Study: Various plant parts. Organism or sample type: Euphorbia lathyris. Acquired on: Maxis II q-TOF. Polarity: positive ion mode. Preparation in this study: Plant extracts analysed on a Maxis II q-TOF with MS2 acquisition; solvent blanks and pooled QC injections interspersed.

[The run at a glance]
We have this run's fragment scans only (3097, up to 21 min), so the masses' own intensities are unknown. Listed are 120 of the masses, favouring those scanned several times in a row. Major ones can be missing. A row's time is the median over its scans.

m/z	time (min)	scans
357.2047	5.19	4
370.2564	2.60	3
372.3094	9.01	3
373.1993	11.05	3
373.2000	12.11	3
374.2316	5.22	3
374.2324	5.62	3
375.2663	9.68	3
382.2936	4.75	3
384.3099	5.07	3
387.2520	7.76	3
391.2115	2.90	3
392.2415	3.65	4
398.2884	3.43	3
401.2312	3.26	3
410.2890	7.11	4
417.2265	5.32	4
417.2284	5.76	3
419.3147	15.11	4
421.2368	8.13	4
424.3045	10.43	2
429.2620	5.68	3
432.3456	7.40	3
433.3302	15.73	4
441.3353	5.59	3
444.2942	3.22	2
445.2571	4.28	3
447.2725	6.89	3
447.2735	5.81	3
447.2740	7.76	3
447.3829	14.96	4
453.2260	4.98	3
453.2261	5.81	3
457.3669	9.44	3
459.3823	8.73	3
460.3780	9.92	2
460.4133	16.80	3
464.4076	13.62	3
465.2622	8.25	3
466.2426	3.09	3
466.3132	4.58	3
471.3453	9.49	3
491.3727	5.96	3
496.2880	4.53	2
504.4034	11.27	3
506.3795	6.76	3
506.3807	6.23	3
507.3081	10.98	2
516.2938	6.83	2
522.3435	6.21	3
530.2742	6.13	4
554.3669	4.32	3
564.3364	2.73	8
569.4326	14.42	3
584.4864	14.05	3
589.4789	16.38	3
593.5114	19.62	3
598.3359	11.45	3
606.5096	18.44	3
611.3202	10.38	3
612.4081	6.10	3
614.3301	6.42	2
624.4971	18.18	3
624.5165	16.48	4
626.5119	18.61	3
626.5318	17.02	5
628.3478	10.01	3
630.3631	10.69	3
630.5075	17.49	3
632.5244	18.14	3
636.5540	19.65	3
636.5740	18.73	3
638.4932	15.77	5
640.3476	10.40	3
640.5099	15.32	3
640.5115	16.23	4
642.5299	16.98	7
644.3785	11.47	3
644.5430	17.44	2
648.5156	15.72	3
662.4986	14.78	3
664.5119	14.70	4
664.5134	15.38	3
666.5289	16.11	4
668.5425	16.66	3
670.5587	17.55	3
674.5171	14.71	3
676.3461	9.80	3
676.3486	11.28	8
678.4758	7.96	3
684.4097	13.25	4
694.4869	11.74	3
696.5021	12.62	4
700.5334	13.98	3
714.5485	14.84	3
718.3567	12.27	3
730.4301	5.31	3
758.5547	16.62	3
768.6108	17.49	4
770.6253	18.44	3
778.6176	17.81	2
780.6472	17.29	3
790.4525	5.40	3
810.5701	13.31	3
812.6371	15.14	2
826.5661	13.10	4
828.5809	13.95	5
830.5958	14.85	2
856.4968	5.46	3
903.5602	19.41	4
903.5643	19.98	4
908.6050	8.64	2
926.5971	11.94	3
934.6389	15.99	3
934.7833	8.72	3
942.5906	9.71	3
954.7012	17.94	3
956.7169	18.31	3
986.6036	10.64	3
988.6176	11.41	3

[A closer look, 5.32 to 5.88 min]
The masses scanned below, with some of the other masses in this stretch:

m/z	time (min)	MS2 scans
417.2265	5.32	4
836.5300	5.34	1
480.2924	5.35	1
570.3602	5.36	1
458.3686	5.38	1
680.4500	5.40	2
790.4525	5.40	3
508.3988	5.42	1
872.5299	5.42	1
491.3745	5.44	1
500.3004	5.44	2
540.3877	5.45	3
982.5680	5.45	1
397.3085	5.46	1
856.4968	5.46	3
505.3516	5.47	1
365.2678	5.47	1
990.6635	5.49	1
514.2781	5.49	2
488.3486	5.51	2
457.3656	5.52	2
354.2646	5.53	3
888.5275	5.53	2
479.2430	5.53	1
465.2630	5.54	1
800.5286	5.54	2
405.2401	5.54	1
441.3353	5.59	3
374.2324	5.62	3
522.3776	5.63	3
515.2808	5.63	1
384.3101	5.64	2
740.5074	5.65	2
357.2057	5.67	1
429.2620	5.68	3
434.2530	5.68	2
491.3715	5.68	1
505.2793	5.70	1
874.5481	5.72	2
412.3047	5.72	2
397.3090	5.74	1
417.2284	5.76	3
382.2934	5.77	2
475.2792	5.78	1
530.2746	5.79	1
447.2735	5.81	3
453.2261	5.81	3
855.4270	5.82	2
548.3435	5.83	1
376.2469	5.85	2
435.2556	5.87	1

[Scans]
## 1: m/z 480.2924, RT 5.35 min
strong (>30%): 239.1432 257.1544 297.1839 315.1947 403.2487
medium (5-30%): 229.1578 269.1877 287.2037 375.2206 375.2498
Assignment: Likely formula C26H38O7 ([M+NH4]+, ion C26H42NO7+). Estimated probability 0.98.
Fragment ions:
375.2498 C23H35O4+ loss of C3H7NO3
315.1947 C20H27O3+ loss of C6H15NO4
269.1877 C19H25O+
239.1432 C17H19O+
229.1578 C16H21O+

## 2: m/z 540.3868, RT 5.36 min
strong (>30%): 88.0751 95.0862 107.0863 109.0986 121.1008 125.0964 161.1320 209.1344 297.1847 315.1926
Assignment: Best ion formula, uncertain: C30H54NO7+.

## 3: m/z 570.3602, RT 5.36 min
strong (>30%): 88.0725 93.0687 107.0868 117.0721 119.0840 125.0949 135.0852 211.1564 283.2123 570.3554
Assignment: Ion formula C30H52NO9+; adduct and structure open. A better scan would help confirm this. Estimated probability 0.93.
Fragment ions:
570.3554 C30H52NO9+ (precursor)
125.0949 C8H13O+
119.0840 C9H11+
93.0687 C7H9+

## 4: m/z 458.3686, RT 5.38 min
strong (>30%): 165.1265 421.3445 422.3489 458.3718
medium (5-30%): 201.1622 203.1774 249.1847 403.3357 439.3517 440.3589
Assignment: Neutral losses: H2O to 440.3589, 2 H2O to 422.3489.

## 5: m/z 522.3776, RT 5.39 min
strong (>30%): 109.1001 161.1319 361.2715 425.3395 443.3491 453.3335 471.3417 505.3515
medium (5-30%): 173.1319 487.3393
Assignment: Ion formula C30H52NO6+; adduct and structure open. Estimated probability 0.98.
Fragment ions:
505.3515 C30H49O6+ loss of NH3
487.3393 C30H47O5+ loss of H2O + NH3
443.3491 C29H47O3+ loss of CH5NO3
425.3395 C29H45O2+
361.2715 C23H37O3+ loss of C7H15NO3
173.1319 C13H17+
109.1001 C8H13+

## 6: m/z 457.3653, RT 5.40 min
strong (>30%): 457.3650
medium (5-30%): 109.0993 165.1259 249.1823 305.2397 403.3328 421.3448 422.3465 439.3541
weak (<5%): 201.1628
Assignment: Ion formula C30H49O3+; adduct and structure open. Estimated probability 1.00.
Fragment ions:
457.3650 C30H49O3+ (precursor)
439.3541 C30H47O2+ loss of H2O
421.3448 C30H45O+ loss of 2 H2O
403.3328 C30H43+ loss of 3 H2O
249.1823 C16H25O2+
201.1628 C15H21+
165.1259 C11H17O+

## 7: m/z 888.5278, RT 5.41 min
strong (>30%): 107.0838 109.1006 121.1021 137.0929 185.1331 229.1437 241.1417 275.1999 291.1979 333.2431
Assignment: Low-mass fragments fit 109.1006 C8H13+.

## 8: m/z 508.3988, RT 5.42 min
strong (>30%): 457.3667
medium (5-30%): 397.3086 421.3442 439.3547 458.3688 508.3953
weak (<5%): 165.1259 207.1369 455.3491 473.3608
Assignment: Likely formula C30H50O5 ([M+NH4]+, ion C30H54NO5+).

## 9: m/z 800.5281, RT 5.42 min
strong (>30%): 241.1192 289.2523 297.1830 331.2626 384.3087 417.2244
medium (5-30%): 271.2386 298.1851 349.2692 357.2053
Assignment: Not annotated.

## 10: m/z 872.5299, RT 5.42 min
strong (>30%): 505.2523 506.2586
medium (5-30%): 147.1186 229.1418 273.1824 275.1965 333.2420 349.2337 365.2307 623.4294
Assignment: No annotation.

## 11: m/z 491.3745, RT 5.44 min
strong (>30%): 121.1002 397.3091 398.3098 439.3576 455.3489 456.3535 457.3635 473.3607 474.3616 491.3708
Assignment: Likely formula C30H50O5 ([M+H]+, ion C30H51O5+). Estimated probability 0.76.
Fragment ions:
491.3708 C30H51O5+ (precursor)
473.3607 C30H49O4+ loss of H2O
455.3489 C30H47O3+ loss of 2 H2O
397.3091 C27H41O2+

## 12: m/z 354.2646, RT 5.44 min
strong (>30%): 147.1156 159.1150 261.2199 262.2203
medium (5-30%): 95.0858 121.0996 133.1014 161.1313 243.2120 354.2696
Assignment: Likely formula C20H32O4 ([M+NH4]+, ion C20H36NO4+). Estimated probability 0.83.
Fragment ions:
261.2199 C18H29O+ loss of C2H7NO3
159.1150 C12H15+
147.1156 C11H15+
95.0858 C7H11+

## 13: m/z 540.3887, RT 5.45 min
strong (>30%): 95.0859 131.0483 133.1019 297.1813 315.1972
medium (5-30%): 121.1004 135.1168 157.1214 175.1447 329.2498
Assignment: Best ion formula, uncertain: C30H54NO7+. Estimated probability 0.54.
Fragment ions:
297.1813 C20H25O2+
157.1214 C9H17O2+
135.1168 C10H15+
131.0483 C9H7O+
95.0859 C7H11+

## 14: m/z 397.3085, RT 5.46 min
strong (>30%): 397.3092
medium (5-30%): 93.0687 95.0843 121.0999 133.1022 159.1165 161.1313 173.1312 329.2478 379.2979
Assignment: Ion formula C27H41O2+; adduct and structure open. Estimated probability 0.94.
Fragment ions:
397.3092 C27H41O2+ (precursor)
379.2979 C27H39O+ loss of H2O
329.2478 C22H33O2+ loss of C5H8
173.1312 C13H17+
159.1165 C12H15+
95.0843 C7H11+
93.0687 C7H9+

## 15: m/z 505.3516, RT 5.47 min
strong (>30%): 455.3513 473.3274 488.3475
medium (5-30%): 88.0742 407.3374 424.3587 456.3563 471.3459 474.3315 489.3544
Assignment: Likely formula C30H48O6 ([M+H]+, ion C30H49O6+).

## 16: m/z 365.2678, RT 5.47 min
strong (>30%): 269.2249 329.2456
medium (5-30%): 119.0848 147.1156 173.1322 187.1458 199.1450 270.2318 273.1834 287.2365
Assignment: Ion formula C22H37O4+; adduct and structure open. Estimated probability 0.99.
Fragment ions:
329.2456 C22H33O2+ loss of 2 H2O
287.2365 C20H31O+ loss of C2H6O3
270.2318 C20H30+•
269.2249 C20H29+
187.1458 C14H19+ loss of C8H18O4
173.1322 C13H17+ loss of C9H20O4
147.1156 C11H15+
119.0848 C9H11+

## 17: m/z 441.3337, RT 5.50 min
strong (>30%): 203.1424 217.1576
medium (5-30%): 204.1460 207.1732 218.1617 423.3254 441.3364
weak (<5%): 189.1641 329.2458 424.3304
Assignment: Likely formula C29H44O3 ([M+H]+, ion C29H45O3+). Estimated probability 0.73. Likely class: Prenol lipids.
Possible structures for C29H44O3 [M+H]+ (probability):
CC1(C)CCC2=C(C1)C1=CCC3C4(C)CCC(O)C(C)(CO)C4CCC3(C)C1(C)CC2=O (in silico) 0.11
CC1(C)CCC2=C(C1)C1(C)CCC3C(C)(CCC4C(C)(C)C(O)C(O)CC34C)C1=CC2=O 0.04
not listed 0.85
Fragment ions:
441.3364 C29H45O3+ (precursor)
423.3254 C29H43O2+ loss of H2O
217.1576 C15H21O+
207.1732 C14H23O+
203.1424 C14H19O+

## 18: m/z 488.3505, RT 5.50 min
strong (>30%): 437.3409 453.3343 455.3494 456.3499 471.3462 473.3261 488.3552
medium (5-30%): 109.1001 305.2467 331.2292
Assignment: Low-mass fragments fit 109.1001 C8H13+.

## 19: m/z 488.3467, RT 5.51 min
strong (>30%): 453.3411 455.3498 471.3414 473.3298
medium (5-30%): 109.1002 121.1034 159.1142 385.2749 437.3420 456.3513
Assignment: Low-mass fragments fit 109.1002 C8H13+.

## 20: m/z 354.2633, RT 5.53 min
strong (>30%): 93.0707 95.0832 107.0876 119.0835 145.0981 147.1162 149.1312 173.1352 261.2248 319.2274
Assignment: Ion formula C20H36NO4+; adduct and structure open. Some main peaks are unassigned, so the spectrum may be mixed.

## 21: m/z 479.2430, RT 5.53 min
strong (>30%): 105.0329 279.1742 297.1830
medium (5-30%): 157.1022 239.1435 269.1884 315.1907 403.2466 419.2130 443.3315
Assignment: Best ion formula, uncertain: C29H35O6+. A better scan would help confirm this.

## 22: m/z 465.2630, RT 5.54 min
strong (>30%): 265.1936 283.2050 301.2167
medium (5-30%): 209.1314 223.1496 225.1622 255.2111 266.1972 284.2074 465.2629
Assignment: Ion formula C29H37O5+; adduct and structure open. Estimated probability 0.98.
Fragment ions:
465.2629 C29H37O5+ (precursor)
283.2050 C20H27O+ loss of C9H10O4
265.1936 C20H25+
225.1622 C17H21+
209.1314 C16H17+

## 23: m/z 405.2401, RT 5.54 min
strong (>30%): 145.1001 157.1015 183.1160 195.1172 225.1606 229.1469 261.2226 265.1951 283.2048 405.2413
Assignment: Best ion formula, uncertain: C27H33O3+. A better scan would help confirm this.

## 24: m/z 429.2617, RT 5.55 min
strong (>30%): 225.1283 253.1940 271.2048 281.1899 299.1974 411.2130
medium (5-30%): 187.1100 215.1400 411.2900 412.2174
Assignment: Ion formula C26H37O5+; adduct and structure open. Estimated probability 0.98.
Fragment ions:
299.1974 C20H27O2+ loss of C6H10O3
281.1899 C20H25O+ loss of C6H12O4
271.2048 C19H27O+ loss of C7H10O4
253.1940 C19H25+ loss of C7H12O5
187.1100 C13H15O+

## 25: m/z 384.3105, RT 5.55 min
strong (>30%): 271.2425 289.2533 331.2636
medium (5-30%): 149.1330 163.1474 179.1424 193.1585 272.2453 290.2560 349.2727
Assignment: Neutral losses: H2O + NH3 to 349.2727. Low-mass fragments fit 163.1474 C12H19+.

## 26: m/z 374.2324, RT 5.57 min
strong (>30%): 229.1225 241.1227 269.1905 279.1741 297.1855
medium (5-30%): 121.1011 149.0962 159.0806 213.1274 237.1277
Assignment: Low-mass fragments fit 149.0962 C10H13O+.

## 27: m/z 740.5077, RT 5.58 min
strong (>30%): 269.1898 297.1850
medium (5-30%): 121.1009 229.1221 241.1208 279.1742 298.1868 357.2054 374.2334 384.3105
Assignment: Best ion formula, uncertain: C44H70NO8+. Estimated probability 0.52.
Fragment ions:
384.3105 C22H42NO4+
357.2054 C22H29O4+
297.1850 C20H25O2+
279.1742 C20H23O+
269.1898 C19H25O+
241.1208 C16H17O2+
229.1221 C15H17O2+

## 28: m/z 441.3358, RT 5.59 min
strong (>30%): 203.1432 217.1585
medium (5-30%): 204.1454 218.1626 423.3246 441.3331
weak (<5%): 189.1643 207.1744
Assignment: Likely formula C29H44O3 ([M+H]+, ion C29H45O3+). Estimated probability 0.74.
Possible structures for C29H44O3 [M+H]+ (probability):
CC1(C)CCC2=C(C1)C1=CCC3C4(C)CCC(O)C(C)(CO)C4CCC3(C)C1(C)CC2=O (in silico) 0.11
CC1(C)CCC2=C(C1)C1(C)CCC3C(C)(CCC4C(C)(C)C(O)C(O)CC34C)C1=CC2=O 0.04
not listed 0.85
Fragment ions:
441.3331 C29H45O3+ (precursor)
423.3246 C29H43O2+ loss of H2O
217.1585 C15H21O+
207.1744 C14H23O+
203.1432 C14H19O+

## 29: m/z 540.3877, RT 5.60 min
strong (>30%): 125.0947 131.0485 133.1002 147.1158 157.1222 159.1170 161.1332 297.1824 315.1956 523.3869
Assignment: Ion formula C30H54NO7+; adduct and structure open. A better scan would help confirm this. Estimated probability 0.92.
Fragment ions:
523.3869 C30H53NO6+•
297.1824 C20H25O2+
157.1222 C9H17O2+
147.1158 C11H15+
131.0485 C9H7O+
125.0947 C8H13O+

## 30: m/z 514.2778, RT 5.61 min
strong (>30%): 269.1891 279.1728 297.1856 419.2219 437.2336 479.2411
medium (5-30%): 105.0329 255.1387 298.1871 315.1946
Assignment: Best ion formula, uncertain: C29H40NO7+. This ion alone may not settle the call. Estimated probability 0.62.
Fragment ions:
479.2411 C29H35O6+ loss of H2O + NH3
419.2219 C27H31O4+
315.1946 C20H27O3+ loss of C9H13NO4
279.1728 C20H23O+
269.1891 C19H25O+
105.0329 C7H5O+

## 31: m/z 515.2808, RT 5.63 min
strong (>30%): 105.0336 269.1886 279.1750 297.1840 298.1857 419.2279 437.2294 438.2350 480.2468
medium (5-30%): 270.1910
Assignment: No annotation.

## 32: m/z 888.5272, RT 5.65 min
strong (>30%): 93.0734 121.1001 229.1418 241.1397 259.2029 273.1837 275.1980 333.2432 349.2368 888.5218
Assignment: Best ion formula, uncertain: C45H78NO16+. Estimated probability 0.52.
Fragment ions:
888.5218 C45H78NO16+ (precursor)
349.2368 C21H33O4+
333.2432 C24H31N+•
275.1980 C18H27O2+
273.1837 C18H25O2+
259.2029 C18H27O+
229.1418 C12H21O4+

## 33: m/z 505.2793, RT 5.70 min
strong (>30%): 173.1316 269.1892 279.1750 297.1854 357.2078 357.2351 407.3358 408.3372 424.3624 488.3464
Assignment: Best ion formula, uncertain: C28H41O8+. Some main peaks are unassigned, so the spectrum may be mixed.

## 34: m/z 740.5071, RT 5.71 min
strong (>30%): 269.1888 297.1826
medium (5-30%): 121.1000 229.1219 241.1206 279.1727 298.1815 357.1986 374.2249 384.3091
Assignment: Best ion formula, uncertain: C44H70NO8+. Estimated probability 0.52.
Fragment ions:
384.3091 C22H42NO4+
297.1826 C20H25O2+
279.1727 C20H23O+
269.1888 C19H25O+
241.1206 C16H17O2+
229.1219 C15H17O2+

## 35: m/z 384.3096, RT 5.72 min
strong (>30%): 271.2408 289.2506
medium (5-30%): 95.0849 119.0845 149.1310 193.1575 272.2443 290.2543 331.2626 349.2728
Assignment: Ion formula C22H42NO4+; adduct and structure open. Estimated probability 1.00.
Fragment ions:
349.2728 C22H37O3+ loss of H2O + NH3
331.2626 C22H35O2+ loss of 2 H2O + NH3
289.2506 C20H33O+
271.2408 C20H31+
193.1575 C13H21O+ loss of C9H21NO3
119.0845 C9H11+
95.0849 C7H11+

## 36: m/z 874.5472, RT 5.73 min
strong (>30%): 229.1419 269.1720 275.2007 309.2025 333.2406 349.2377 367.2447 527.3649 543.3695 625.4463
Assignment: No annotation.

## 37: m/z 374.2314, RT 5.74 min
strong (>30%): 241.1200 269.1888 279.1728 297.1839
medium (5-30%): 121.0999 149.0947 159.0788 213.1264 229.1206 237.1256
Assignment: Likely formula C22H28O4 ([M+NH4]+, ion C22H32NO4+). Estimated probability 0.98.
Fragment ions:
297.1839 C20H25O2+ loss of C2H7NO2
279.1728 C20H23O+
269.1888 C19H25O+ loss of C3H7NO3
241.1200 C16H17O2+ loss of C6H15NO2
229.1206 C15H17O2+ loss of C7H15NO2
213.1264 C15H17O+ loss of C7H15NO3
159.0788 C11H11O+
149.0947 C10H13O+

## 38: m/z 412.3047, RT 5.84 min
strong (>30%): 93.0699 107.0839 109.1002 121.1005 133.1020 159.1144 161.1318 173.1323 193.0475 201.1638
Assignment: Best ion formula, uncertain: C23H42NO5+.

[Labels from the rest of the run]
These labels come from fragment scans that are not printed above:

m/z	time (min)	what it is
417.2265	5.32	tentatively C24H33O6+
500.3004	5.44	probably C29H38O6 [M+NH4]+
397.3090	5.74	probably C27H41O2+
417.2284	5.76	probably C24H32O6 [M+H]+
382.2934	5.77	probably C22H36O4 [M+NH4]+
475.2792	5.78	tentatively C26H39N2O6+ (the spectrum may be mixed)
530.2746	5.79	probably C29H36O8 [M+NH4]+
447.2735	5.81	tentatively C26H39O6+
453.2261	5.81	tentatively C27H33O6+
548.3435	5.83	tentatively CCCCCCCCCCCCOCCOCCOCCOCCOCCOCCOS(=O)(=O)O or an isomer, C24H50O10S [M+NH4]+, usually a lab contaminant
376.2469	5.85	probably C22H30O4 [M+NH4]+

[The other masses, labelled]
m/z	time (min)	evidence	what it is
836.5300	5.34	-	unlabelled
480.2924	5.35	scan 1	probably C26H38O7 [M+NH4]+
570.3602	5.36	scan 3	probably C30H52NO9+
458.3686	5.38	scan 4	unlabelled
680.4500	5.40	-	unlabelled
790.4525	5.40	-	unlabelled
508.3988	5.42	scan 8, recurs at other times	probably C30H50O5 [M+NH4]+ (perhaps background, or a peak's tail)
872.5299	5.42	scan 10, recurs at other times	unlabelled (perhaps background, or a peak's tail)
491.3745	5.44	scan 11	probably C30H50O5 [M+H]+
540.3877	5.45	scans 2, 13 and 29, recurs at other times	tentatively C30H54NO7+ (perhaps background, or a peak's tail)
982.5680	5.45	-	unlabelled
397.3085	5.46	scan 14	C27H41O2+
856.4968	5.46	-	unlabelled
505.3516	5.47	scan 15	probably C30H48O6 [M+H]+
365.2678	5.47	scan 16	C22H37O4+
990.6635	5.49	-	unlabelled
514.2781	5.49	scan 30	tentatively C29H40NO7+
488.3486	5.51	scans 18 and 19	unlabelled
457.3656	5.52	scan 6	C30H49O3+
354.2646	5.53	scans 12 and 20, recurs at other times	probably C20H32O4 [M+NH4]+ (perhaps background, or a peak's tail)
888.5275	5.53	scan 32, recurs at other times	tentatively C45H78NO16+ (perhaps background, or a peak's tail)
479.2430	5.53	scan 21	tentatively C29H35O6+
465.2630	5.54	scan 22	C29H37O5+
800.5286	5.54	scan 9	unlabelled
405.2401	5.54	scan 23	tentatively C27H33O3+
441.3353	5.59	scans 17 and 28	probably C29H44O3 [M+H]+
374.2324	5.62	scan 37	probably C22H28O4 [M+NH4]+
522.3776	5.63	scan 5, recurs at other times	C30H52NO6+ (perhaps background, or a peak's tail)
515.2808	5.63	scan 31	unlabelled
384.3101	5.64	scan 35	C22H42NO4+
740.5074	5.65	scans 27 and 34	tentatively C44H70NO8+
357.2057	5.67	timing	probably [M+H]+ of the molecule that gives 374.2324 (C22H28O4)
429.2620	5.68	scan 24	C26H37O5+
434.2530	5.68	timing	probably [M+NH4]+ of the molecule that gives 417.2284 (C24H32O6)
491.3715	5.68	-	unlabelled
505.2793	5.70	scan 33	tentatively C28H41O8+ (the spectrum may be mixed)
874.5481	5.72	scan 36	unlabelled
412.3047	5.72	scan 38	tentatively C23H42NO5+
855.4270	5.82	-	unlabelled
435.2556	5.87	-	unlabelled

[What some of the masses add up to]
- At 5.62 min, 2 masses probably come from one molecule, C22H28O4: 374.2324 [M+NH4]+ and 357.2057 [M+H]+.
- At 5.76 min, 2 masses probably come from one molecule, C24H32O6: 417.2284 [M+H]+ and 434.2530 [M+NH4]+.